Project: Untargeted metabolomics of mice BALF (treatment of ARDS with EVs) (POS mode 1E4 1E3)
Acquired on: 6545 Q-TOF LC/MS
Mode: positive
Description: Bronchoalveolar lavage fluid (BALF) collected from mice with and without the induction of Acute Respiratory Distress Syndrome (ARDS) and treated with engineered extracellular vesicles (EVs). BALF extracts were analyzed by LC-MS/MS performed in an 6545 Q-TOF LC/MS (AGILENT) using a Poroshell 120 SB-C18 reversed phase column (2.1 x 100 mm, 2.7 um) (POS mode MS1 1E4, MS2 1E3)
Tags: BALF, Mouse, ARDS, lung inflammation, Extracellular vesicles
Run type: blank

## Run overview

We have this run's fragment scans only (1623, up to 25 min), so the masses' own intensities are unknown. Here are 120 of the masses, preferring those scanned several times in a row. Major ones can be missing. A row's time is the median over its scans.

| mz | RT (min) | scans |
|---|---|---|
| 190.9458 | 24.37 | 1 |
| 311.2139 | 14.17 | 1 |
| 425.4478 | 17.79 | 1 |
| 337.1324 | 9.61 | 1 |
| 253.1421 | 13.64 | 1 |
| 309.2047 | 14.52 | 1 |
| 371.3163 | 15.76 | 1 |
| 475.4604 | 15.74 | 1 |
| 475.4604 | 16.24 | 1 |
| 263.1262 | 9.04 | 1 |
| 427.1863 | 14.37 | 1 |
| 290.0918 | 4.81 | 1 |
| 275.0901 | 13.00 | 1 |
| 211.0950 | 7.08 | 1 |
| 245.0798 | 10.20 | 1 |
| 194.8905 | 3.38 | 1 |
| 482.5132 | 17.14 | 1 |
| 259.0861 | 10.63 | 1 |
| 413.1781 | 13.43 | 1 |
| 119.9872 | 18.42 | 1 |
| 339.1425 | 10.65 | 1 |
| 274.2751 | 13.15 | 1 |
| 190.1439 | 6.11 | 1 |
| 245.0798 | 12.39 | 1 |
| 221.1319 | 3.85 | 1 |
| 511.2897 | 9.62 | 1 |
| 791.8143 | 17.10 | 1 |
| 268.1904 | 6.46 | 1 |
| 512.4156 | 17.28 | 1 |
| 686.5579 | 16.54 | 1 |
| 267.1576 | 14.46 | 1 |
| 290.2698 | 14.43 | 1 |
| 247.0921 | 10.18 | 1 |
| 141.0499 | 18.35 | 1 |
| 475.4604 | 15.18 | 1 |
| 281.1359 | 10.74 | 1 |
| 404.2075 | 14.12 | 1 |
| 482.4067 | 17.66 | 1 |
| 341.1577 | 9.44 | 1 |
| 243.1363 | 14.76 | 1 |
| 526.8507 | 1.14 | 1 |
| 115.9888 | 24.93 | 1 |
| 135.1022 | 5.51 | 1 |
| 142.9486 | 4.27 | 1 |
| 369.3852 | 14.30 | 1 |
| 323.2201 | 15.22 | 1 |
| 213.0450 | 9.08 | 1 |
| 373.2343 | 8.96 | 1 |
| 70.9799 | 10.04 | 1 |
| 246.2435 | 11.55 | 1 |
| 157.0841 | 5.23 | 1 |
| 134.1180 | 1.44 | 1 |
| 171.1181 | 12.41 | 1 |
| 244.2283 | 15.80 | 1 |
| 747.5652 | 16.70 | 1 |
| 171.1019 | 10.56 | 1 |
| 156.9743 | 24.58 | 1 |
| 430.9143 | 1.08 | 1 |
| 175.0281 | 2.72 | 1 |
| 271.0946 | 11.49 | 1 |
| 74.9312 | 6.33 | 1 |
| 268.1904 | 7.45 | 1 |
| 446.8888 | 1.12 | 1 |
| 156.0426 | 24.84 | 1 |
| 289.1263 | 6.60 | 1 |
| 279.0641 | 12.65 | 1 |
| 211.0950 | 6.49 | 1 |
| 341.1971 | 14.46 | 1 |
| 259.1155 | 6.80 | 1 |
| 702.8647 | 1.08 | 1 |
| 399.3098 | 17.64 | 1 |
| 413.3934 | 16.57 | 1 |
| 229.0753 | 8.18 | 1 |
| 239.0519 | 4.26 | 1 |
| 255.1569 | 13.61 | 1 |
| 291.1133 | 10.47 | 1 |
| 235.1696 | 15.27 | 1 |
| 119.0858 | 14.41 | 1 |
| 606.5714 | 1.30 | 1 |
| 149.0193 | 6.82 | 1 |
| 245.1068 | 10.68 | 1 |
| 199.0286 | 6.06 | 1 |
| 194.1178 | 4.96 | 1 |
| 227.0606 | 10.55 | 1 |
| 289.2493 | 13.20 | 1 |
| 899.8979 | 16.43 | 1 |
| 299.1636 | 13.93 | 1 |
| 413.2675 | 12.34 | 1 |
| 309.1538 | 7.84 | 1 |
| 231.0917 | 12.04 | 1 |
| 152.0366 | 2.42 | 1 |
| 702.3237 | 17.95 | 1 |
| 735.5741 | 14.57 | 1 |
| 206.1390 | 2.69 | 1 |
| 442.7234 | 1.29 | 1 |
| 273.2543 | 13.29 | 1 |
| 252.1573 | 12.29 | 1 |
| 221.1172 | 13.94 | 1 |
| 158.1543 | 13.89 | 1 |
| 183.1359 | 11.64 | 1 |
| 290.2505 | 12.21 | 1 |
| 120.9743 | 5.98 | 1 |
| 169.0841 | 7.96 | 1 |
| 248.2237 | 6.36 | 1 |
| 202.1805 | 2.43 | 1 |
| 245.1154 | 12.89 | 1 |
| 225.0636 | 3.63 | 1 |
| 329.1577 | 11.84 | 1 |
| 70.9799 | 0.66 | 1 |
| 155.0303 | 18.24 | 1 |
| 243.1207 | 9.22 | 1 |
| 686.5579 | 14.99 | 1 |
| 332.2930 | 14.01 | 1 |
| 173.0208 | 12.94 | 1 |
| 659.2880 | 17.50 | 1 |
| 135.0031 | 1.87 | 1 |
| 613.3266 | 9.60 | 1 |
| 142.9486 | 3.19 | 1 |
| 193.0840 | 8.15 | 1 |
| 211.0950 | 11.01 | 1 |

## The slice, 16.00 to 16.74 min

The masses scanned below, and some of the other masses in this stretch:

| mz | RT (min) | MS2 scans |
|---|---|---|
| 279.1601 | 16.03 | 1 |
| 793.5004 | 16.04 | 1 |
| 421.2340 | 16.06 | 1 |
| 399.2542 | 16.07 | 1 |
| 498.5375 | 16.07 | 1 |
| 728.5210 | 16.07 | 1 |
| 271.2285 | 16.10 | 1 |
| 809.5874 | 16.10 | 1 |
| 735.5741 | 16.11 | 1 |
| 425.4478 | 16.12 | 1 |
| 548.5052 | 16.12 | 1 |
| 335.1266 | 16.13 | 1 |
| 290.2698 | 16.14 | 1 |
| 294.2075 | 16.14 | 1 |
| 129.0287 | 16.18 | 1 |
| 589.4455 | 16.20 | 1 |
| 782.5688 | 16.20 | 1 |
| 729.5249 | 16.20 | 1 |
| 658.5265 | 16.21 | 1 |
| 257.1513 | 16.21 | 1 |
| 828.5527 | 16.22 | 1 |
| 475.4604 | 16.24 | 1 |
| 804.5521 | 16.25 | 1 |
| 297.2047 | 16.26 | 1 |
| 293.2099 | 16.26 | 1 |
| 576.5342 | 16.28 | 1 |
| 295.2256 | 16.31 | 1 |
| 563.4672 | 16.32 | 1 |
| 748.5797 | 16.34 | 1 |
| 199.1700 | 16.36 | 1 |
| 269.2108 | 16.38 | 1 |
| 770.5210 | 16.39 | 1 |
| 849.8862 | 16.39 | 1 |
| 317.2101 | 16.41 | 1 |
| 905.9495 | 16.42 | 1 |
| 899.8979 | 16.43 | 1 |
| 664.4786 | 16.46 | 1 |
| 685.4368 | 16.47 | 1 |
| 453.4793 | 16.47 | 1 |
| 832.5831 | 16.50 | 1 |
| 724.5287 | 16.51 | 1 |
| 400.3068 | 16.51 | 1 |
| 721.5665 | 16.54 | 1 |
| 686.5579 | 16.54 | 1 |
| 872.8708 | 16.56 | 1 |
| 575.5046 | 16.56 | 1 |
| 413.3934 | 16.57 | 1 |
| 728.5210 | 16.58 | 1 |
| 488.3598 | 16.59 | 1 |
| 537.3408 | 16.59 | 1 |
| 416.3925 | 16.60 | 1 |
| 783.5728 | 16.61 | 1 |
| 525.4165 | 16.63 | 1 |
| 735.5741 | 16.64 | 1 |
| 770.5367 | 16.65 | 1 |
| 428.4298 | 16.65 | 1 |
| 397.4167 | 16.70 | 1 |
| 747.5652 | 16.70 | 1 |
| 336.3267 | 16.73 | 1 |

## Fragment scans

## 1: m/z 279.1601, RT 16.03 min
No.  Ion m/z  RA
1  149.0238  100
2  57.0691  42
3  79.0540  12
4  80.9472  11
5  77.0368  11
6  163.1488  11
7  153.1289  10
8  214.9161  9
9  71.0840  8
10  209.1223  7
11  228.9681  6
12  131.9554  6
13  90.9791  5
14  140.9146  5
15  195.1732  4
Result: Ion C16H23O4+, likely [M+H]+ of C16H22O4; structure open. Likely class: Benzene and substituted derivatives.
Fragment ions:
  57.0691: C4H9+
  71.0840: C5H11+
  79.0540: C6H7+
  149.0238: C8H5O3+
  153.1289: C10H17O+
  163.1488: C12H19+
  195.1732: C13H23O+ (C3O3 lost)
Candidates for C16H22O4 [M+H]+, with the chance of each:
  O=C1CCC2(CC1)OOC1(O2)C2CC3CC(C2)CC1C3 (0.13)
  Diisobutyl phthalate, CC(C)COC(=O)c1ccccc1C(=O)OCC(C)C (0.07)
  Dibutyl phthalate, CCCCOC(=O)c1ccccc1C(=O)OCCCC (0.04)
  Octyl hydrogen phthalate, CCCCCCCCOC(=O)c1ccccc1C(=O)O (0.03)
  none of these (0.73)

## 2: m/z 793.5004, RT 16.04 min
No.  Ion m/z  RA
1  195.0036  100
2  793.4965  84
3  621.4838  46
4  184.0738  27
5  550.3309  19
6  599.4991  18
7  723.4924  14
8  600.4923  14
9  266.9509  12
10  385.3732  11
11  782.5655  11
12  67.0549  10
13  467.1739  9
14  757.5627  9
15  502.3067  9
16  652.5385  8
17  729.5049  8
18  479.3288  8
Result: Tentative composition C42H75NaO10P+.
Fragment ions:
  67.0549: C5H7+
  266.9509: C4H5NaO10P+
  793.4965: precursor

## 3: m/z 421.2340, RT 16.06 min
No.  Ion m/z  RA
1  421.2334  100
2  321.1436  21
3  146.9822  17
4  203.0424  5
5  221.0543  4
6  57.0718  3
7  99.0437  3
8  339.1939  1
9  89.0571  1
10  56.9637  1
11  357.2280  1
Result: Ion C18H39NaO7P+, likely [M+Na]+ of C18H39O7P; structure open. Likely class: Organic phosphoric acids and derivatives.
Fragment ions:
  99.0437: C5H7O2+
  146.9822: C2H5NaO4P+
  203.0424: C6H13NaO4P+
  221.0543: C6H15NaO5P+
  321.1436: C12H27NaO6P+
  339.1939: C15H32O6P+ (C3H7NaO lost)
  421.2334: precursor
Candidates for C18H39O7P [M+Na]+, with the chance of each:
  Tri(butoxyethyl)phosphate, CCCCOCCOP(=O)(OCCOCCCC)OCCOCCCC (0.17)
  none of these (0.83)

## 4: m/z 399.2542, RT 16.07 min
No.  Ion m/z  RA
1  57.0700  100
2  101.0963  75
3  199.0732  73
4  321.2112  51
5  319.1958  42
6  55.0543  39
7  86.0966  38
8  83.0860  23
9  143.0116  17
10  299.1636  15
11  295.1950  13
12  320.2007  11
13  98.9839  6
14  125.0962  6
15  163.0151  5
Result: Comes out with scan 3, and the two masses fit one molecule, C18H39O7P, as [M+Na]+ there and [M+H]+ here. From this scan alone: No confident formula. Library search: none.

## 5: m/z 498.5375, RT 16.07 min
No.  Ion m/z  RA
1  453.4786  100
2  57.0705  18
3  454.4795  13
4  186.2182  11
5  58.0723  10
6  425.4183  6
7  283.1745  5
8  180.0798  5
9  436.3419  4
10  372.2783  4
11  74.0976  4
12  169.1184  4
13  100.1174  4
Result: Neutral losses: C2H7N to 453.4786. No confident formula. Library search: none.

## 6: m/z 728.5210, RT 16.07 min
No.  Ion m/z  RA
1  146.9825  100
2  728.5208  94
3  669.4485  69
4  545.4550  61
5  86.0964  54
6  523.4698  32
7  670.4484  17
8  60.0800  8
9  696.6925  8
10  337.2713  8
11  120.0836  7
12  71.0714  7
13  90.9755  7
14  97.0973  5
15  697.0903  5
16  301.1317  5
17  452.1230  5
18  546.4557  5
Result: Ion C38H76NNaO8P+, likely [M+Na]+ of C38H76NO8P; structure open. Likely class: Glycerophospholipids.
Fragment ions:
  60.0800: C3H10N+
  86.0964: C5H12N+
  146.9825: C2H5NaO4P+
  669.4485: C35H67NaO8P+ (C3H9N lost)
  670.4484: C34H66NNaO8P+ (C4H10 lost)
  728.5208: precursor

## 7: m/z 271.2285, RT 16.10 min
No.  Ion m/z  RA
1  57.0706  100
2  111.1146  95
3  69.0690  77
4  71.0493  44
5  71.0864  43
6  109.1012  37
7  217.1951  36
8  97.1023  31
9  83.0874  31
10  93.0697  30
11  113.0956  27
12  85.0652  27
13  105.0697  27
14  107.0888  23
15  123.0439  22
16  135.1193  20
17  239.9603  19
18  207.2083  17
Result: Tentative composition C16H31O3+.
Fragment ions:
  57.0706: C4H9+
  69.0690: C5H9+
  71.0493: C4H7O+
  71.0864: C5H11+
  85.0652: C5H9O+
  93.0697: C7H9+
  97.1023: C7H13+
  105.0697: C8H9+
  109.1012: C8H13+
  113.0956: C7H13O+
  217.1951: C16H25+ (3 H2O lost)

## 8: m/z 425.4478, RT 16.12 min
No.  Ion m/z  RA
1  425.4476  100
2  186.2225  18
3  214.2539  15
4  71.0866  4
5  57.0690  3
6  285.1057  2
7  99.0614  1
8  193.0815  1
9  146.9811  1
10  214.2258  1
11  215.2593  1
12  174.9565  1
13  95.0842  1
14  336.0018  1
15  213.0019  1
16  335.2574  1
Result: Likely 1-dodecyl-3-tetradecylurea, CCCCCCCCCCCCCCNC(=O)NCCCCCCCCCCCC or a close isomer (C27H56N2O, [M+H]+). Likely class: Organic carbonic acids and derivatives.
Fragment ions:
  57.0690: C4H9+
  71.0866: C5H11+
  95.0842: C7H11+
  186.2225: C12H28N+
  214.2539: C14H32N+
  425.4476: precursor

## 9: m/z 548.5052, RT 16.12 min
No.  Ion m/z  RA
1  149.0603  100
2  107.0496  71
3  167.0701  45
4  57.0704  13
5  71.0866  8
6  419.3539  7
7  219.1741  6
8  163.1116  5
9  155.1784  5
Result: [M+NH4]+ of C35H62O3; a weak lead is Irganox 1076, CCCCCCCCCCCCCCCCCCOC(=O)CCc1cc(C(C)(C)C)c(O)c(C(C)(C)C)c1 or something close to it. Likely class: Fatty Acyls.
Fragment ions:
  57.0704: C4H9+
  71.0866: C5H11+
  107.0496: C7H7O+
  149.0603: C9H9O2+
  155.1784: C11H23+
  163.1116: C11H15O+
  167.0701: C9H11O3+
  219.1741: C15H23O+
  419.3539: C27H47O3+

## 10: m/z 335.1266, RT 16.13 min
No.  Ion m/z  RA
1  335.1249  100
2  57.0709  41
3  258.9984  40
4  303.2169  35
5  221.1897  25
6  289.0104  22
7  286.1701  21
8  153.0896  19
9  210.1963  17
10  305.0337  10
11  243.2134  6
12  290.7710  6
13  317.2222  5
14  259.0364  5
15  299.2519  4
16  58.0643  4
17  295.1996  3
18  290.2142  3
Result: Composition C19H20NaO4+; not identified further. Another ion of the same compound would help confirm this.

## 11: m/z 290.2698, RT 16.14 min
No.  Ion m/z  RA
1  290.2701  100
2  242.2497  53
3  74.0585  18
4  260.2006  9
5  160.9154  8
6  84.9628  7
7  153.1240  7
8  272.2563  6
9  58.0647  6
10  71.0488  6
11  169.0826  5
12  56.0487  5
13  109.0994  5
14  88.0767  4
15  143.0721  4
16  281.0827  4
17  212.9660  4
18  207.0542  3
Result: Tentative composition C16H36NO3+.
Fragment ions:
  56.0487: C3H6N+
  58.0647: C3H8N+
  71.0488: C4H7O+
  74.0585: C3H8NO+
  88.0767: C4H10NO+
  242.2497: C15H32NO+ (CH4O2 lost)
  272.2563: C16H34NO2+ (H2O lost)
  290.2701: precursor

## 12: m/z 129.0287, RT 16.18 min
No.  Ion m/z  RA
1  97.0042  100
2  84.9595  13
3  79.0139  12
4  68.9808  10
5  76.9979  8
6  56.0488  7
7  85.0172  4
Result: Candidate ion formulas, none certain: C4H5N2O3+ 0.47. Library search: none.

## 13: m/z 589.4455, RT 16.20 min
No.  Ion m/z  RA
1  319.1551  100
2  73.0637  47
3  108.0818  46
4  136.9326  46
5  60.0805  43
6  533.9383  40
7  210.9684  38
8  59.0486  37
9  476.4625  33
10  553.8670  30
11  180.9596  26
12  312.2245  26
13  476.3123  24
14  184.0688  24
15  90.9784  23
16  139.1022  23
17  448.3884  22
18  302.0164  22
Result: No confident formula. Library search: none.

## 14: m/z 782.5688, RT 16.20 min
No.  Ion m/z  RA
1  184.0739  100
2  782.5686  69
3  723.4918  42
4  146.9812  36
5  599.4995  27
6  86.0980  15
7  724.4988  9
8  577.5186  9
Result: Tentative composition C42H82NNaO8P+.
Fragment ions:
  86.0980: C5H12N+
  146.9812: C2H5NaO4P+
  723.4918: C39H73NaO8P+ (C3H9N lost)
  782.5686: precursor

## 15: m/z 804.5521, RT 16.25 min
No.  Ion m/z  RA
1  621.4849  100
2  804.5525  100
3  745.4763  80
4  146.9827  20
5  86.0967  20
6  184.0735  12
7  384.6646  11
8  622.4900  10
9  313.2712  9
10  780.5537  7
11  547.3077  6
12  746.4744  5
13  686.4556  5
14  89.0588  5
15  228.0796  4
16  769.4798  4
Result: Likely the lipid PC 36:4 (C44H80NO8P, [M+Na]+).
Fragment ions:
  86.0967: C5H12N+
  313.2712: C19H37O3+
  745.4763: C41H71NaO8P+ (C3H9N lost)
  746.4744: C40H70NNaO8P+ (C4H10 lost)
  804.5525: precursor

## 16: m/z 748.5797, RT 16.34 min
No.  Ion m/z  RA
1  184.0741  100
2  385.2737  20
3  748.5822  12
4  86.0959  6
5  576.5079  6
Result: Likely the lipid PC 33:0 (C41H82NO8P, [M+H]+).
Fragment ions:
  86.0959: C5H12N+
  576.5079: C33H71NO4P+
  748.5822: precursor

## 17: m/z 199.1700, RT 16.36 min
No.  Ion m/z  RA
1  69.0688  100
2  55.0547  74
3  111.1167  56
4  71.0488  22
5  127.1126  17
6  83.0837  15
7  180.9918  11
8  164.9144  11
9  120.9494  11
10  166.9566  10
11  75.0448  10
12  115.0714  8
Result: Composition C12H23O2+; not identified further.
Fragment ions:
  55.0547: C4H7+
  69.0688: C5H9+
  71.0488: C4H7O+
  75.0448: C3H7O2+
  111.1167: C8H15+ (C4H8O2 lost)
  127.1126: C8H15O+ (C4H8O lost)
Candidates for C12H24O3 [M+H-H2O]+, with the chance of each:
  CC(C)C(=O)OCC(C)(C)C(O)C(C)C (0.16)
  none of these (0.84)

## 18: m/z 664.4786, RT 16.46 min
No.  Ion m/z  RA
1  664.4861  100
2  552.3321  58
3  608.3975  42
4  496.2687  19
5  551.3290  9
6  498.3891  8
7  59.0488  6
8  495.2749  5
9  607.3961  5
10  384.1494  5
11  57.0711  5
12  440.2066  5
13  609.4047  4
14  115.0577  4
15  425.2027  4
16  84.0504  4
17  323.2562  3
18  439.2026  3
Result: No confident formula. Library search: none.

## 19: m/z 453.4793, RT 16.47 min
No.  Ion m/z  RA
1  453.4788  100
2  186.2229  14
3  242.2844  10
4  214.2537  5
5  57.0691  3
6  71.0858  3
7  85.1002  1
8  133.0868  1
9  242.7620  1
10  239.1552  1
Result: Composition C29H61N2O+; not identified further. Likely class: Organic carbonic acids and derivatives.
Fragment ions:
  57.0691: C4H9+
  71.0858: C5H11+
  85.1002: C6H13+
  186.2229: C12H28N+
  214.2537: C14H32N+
  242.2844: C16H36N+
  453.4788: precursor

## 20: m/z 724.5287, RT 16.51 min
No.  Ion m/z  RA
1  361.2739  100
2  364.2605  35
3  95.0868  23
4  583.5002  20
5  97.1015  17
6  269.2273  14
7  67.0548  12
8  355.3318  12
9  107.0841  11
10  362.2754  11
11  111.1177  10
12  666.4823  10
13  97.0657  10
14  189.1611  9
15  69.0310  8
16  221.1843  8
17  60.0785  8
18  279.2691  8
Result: Ion C41H75NO7P+, likely [M+H]+ of C41H74NO7P; structure open. Likely class: Glycerophospholipids.
Fragment ions:
  67.0548: C5H7+
  95.0868: C7H11+
  97.0657: C6H9O+
  97.1015: C7H13+
  107.0841: C8H11+
  111.1177: C8H15+
  269.2273: C20H29+
  279.2691: C19H35O+
  361.2739: C23H37O3+
  666.4823: C38H69NO6P+ (C3H6O lost)

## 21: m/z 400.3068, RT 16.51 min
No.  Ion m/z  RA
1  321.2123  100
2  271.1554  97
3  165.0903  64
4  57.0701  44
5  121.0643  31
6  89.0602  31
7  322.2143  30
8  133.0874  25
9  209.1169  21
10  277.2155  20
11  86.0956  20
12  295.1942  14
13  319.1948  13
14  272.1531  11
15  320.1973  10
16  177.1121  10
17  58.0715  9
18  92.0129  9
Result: Composition C22H42NO5+; not identified further.
Fragment ions:
  57.0701: C4H9+
  86.0956: C5H12N+
  121.0643: C8H9O+
  165.0903: C10H13O2+
  209.1169: C12H17O3+
  271.1554: C14H23O5+

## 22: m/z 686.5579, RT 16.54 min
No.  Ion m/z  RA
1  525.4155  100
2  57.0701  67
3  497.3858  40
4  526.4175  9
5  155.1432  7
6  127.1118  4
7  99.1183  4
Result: Ion C39H76NO8+, likely [M+NH4]+ of C39H72O8; structure open.
Fragment ions:
  57.0701: C4H9+
  99.1183: C7H15+
  127.1118: C8H15O+
  155.1432: C10H19O+
  497.3858: C29H53O6+
  525.4155: C31H57O6+
Candidates for C39H72O8 [M+NH4]+, with the chance of each:
  CCCCCCCCCC(=O)OCC(COC(=O)C(CC)CCCC)(COC(=O)C(CC)CCCC)COC(=O)C(CC)CCCC (in silico) (0.13)
  none of these (0.87)

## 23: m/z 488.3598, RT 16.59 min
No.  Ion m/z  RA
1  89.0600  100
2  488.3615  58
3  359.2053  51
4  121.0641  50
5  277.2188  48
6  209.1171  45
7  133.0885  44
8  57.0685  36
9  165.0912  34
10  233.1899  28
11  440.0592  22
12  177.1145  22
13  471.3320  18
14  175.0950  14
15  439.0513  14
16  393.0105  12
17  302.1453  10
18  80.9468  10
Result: Composition C26H50NO7+; not identified further. Likely class: Benzene and substituted derivatives.
Fragment ions:
  57.0685: C4H9+
  121.0641: C8H9O+
  165.0912: C10H13O2+
  175.0950: C8H15O4+
  209.1171: C12H17O3+
  233.1899: C16H25O+
  359.2053: C18H31O7+
  471.3320: C26H47O7+ (NH3 lost)
  488.3615: precursor

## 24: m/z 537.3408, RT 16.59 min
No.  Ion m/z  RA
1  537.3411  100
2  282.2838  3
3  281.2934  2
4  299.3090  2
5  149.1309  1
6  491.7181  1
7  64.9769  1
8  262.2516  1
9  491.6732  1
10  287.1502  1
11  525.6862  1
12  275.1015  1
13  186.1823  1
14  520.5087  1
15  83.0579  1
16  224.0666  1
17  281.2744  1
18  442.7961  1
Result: Composition C28H50NaO8+; not identified further. Another ion of the same compound would help confirm this.

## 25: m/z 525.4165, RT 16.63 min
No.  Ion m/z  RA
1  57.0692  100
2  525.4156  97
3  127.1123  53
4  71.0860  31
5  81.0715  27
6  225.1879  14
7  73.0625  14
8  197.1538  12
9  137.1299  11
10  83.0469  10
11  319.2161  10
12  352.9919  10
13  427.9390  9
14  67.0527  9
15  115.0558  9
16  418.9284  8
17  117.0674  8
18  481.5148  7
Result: No confident formula. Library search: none.

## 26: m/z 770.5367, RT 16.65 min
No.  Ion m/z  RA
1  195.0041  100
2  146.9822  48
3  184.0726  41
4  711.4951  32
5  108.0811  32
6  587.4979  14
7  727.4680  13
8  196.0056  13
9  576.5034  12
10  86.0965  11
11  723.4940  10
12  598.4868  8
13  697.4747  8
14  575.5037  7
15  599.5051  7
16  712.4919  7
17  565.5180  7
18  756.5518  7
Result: Tentative composition C42H77NO9P+.
Fragment ions:
  86.0965: C5H12N+
  108.0811: C7H10N+
  184.0726: C5H15NO4P+
  195.0041: C5H8O6P+
  565.5180: C36H69O4+
  575.5037: C37H67O4+
  599.5051: C39H67O4+
  697.4747: C39H70O8P+ (C3H7NO lost)
  711.4951: C40H72O8P+ (C2H5NO lost)
  712.4919: C39H71NO8P+ (C3H6O lost)
  723.4940: C41H72O8P+ (CH5NO lost)

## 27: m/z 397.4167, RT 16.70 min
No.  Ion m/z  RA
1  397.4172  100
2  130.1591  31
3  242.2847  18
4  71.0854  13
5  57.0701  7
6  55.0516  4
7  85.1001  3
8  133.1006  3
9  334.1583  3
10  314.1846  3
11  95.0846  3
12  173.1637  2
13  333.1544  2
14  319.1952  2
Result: Ion C25H53N2O+, likely [M+H]+ of C25H52N2O; structure open. Likely class: Organic carbonic acids and derivatives.
Fragment ions:
  57.0701: C4H9+
  71.0854: C5H11+
  85.1001: C6H13+
  95.0846: C7H11+
  130.1591: C8H20N+
  133.1006: C10H13+
  173.1637: C9H21N2O+
  242.2847: C16H36N+
  397.4172: precursor
Candidates for C25H52N2O [M+H]+, with the chance of each:
  CCCCCCCCCCCCCCCCNC(=O)NCCCCCCCC (in silico) (0.21)
  1,1,3-tris(2-ethylhexyl)urea, CCCCC(CC)CNC(=O)N(CC(CC)CCCC)CC(CC)CCCC (0.04)
  none of these (0.75)

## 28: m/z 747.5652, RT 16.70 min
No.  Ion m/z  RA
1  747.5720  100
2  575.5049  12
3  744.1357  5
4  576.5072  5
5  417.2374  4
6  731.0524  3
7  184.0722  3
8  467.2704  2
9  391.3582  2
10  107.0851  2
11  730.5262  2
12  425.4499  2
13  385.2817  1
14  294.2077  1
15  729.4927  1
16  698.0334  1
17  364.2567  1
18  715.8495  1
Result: A weak lead: PC 32:2, C40H76NO8P, [M+NH4]+.
Fragment ions:
  107.0851: C8H11+
  184.0722: C5H15NO4P+
  294.2077: C17H28NO3+
  391.3582: C26H47O2+
  425.4499: C27H57N2O+
  747.5720: precursor

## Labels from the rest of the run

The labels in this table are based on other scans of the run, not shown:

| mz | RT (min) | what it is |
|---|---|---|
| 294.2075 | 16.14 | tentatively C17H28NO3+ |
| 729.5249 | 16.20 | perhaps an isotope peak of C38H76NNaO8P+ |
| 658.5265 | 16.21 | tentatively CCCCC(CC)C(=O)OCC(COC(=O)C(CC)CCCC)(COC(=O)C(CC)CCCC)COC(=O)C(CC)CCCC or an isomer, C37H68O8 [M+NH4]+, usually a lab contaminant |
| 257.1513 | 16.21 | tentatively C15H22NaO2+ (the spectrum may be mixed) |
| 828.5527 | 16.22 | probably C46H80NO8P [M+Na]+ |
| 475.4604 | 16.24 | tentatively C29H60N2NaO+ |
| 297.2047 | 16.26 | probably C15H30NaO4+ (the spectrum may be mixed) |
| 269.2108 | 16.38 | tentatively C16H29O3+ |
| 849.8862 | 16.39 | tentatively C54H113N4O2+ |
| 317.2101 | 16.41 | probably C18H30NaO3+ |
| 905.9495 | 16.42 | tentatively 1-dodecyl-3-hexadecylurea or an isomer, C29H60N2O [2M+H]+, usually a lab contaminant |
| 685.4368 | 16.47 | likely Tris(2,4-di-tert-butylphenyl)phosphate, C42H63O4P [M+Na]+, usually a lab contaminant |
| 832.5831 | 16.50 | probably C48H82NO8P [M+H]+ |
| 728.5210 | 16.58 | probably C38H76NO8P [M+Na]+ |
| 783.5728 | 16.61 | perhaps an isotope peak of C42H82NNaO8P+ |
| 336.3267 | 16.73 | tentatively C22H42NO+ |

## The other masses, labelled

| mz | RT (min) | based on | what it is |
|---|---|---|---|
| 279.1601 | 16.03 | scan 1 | probably C16H22O4 [M+H]+ |
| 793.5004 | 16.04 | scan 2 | tentatively C42H75NaO10P+ |
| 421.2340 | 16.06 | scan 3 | probably C18H39O7P [M+Na]+ |
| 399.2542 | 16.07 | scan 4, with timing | probably [M+H]+ of the molecule that gives 421.2340 (C18H39O7P) |
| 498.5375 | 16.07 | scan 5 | unknown |
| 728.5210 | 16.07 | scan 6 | probably C38H76NO8P [M+Na]+ |
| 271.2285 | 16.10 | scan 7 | tentatively C16H31O3+ |
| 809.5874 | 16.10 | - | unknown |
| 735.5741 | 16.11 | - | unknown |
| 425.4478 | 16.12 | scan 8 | likely 1-dodecyl-3-tetradecylurea or an isomer, C27H56N2O [M+H]+, usually a lab contaminant |
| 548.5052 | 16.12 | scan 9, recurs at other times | tentatively Irganox 1076 or an isomer, C35H62O3 [M+NH4]+, usually a lab contaminant (perhaps background, or a peak's tail) |
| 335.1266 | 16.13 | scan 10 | probably C19H20NaO4+ |
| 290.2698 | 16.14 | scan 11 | tentatively C16H36NO3+ |
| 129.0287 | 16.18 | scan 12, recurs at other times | unknown (perhaps background, or a peak's tail) |
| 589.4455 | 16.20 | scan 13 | unknown |
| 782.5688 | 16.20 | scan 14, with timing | tentatively C42H82NNaO8P+, though it may just be [M+H]+ of the molecule that gives 804.5521 (likely PC 36:4) |
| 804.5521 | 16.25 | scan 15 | likely PC 36:4, C44H80NO8P [M+Na]+ |
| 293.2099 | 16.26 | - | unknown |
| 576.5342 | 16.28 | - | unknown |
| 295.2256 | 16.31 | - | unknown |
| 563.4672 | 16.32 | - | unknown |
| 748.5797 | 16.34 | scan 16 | likely PC 33:0, C41H82NO8P [M+H]+ |
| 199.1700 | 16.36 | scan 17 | C12H23O2+ |
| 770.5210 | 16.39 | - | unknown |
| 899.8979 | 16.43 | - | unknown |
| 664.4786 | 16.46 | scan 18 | unknown |
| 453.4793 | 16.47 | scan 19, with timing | probably [M+H]+ of the molecule that gives 905.9495 (tentatively 1-dodecyl-3-hexadecylurea or an isomer), usually a lab contaminant |
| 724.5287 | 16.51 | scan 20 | probably C41H74NO7P [M+H]+ |
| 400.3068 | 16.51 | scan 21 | C22H42NO5+ |
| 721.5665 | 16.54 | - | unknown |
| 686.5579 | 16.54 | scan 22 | probably C39H72O8 [M+NH4]+ |
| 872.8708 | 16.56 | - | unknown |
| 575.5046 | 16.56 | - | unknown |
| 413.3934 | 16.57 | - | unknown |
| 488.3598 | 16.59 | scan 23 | C26H50NO7+ |
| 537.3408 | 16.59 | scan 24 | probably C28H50NaO8+ |
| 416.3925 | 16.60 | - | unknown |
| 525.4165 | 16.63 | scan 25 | unknown |
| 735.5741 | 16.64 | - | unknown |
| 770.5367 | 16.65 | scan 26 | tentatively C42H77NO9P+ |
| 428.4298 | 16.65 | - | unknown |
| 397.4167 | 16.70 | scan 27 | probably C25H52N2O [M+H]+ |
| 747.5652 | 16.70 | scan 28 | tentatively PC 32:2, C40H76NO8P [M+NH4]+ |

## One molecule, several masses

- At 16.06 min, 2 masses probably come from one molecule, C18H39O7P: 421.2340 [M+Na]+ and 399.2542 [M+H]+.
- At 16.42 min, 2 masses probably come from one molecule, tentatively 1-dodecyl-3-hexadecylurea or an isomer (C29H60N2O), usually a lab contaminant: 905.9495 [2M+H]+ and 453.4793 [M+H]+.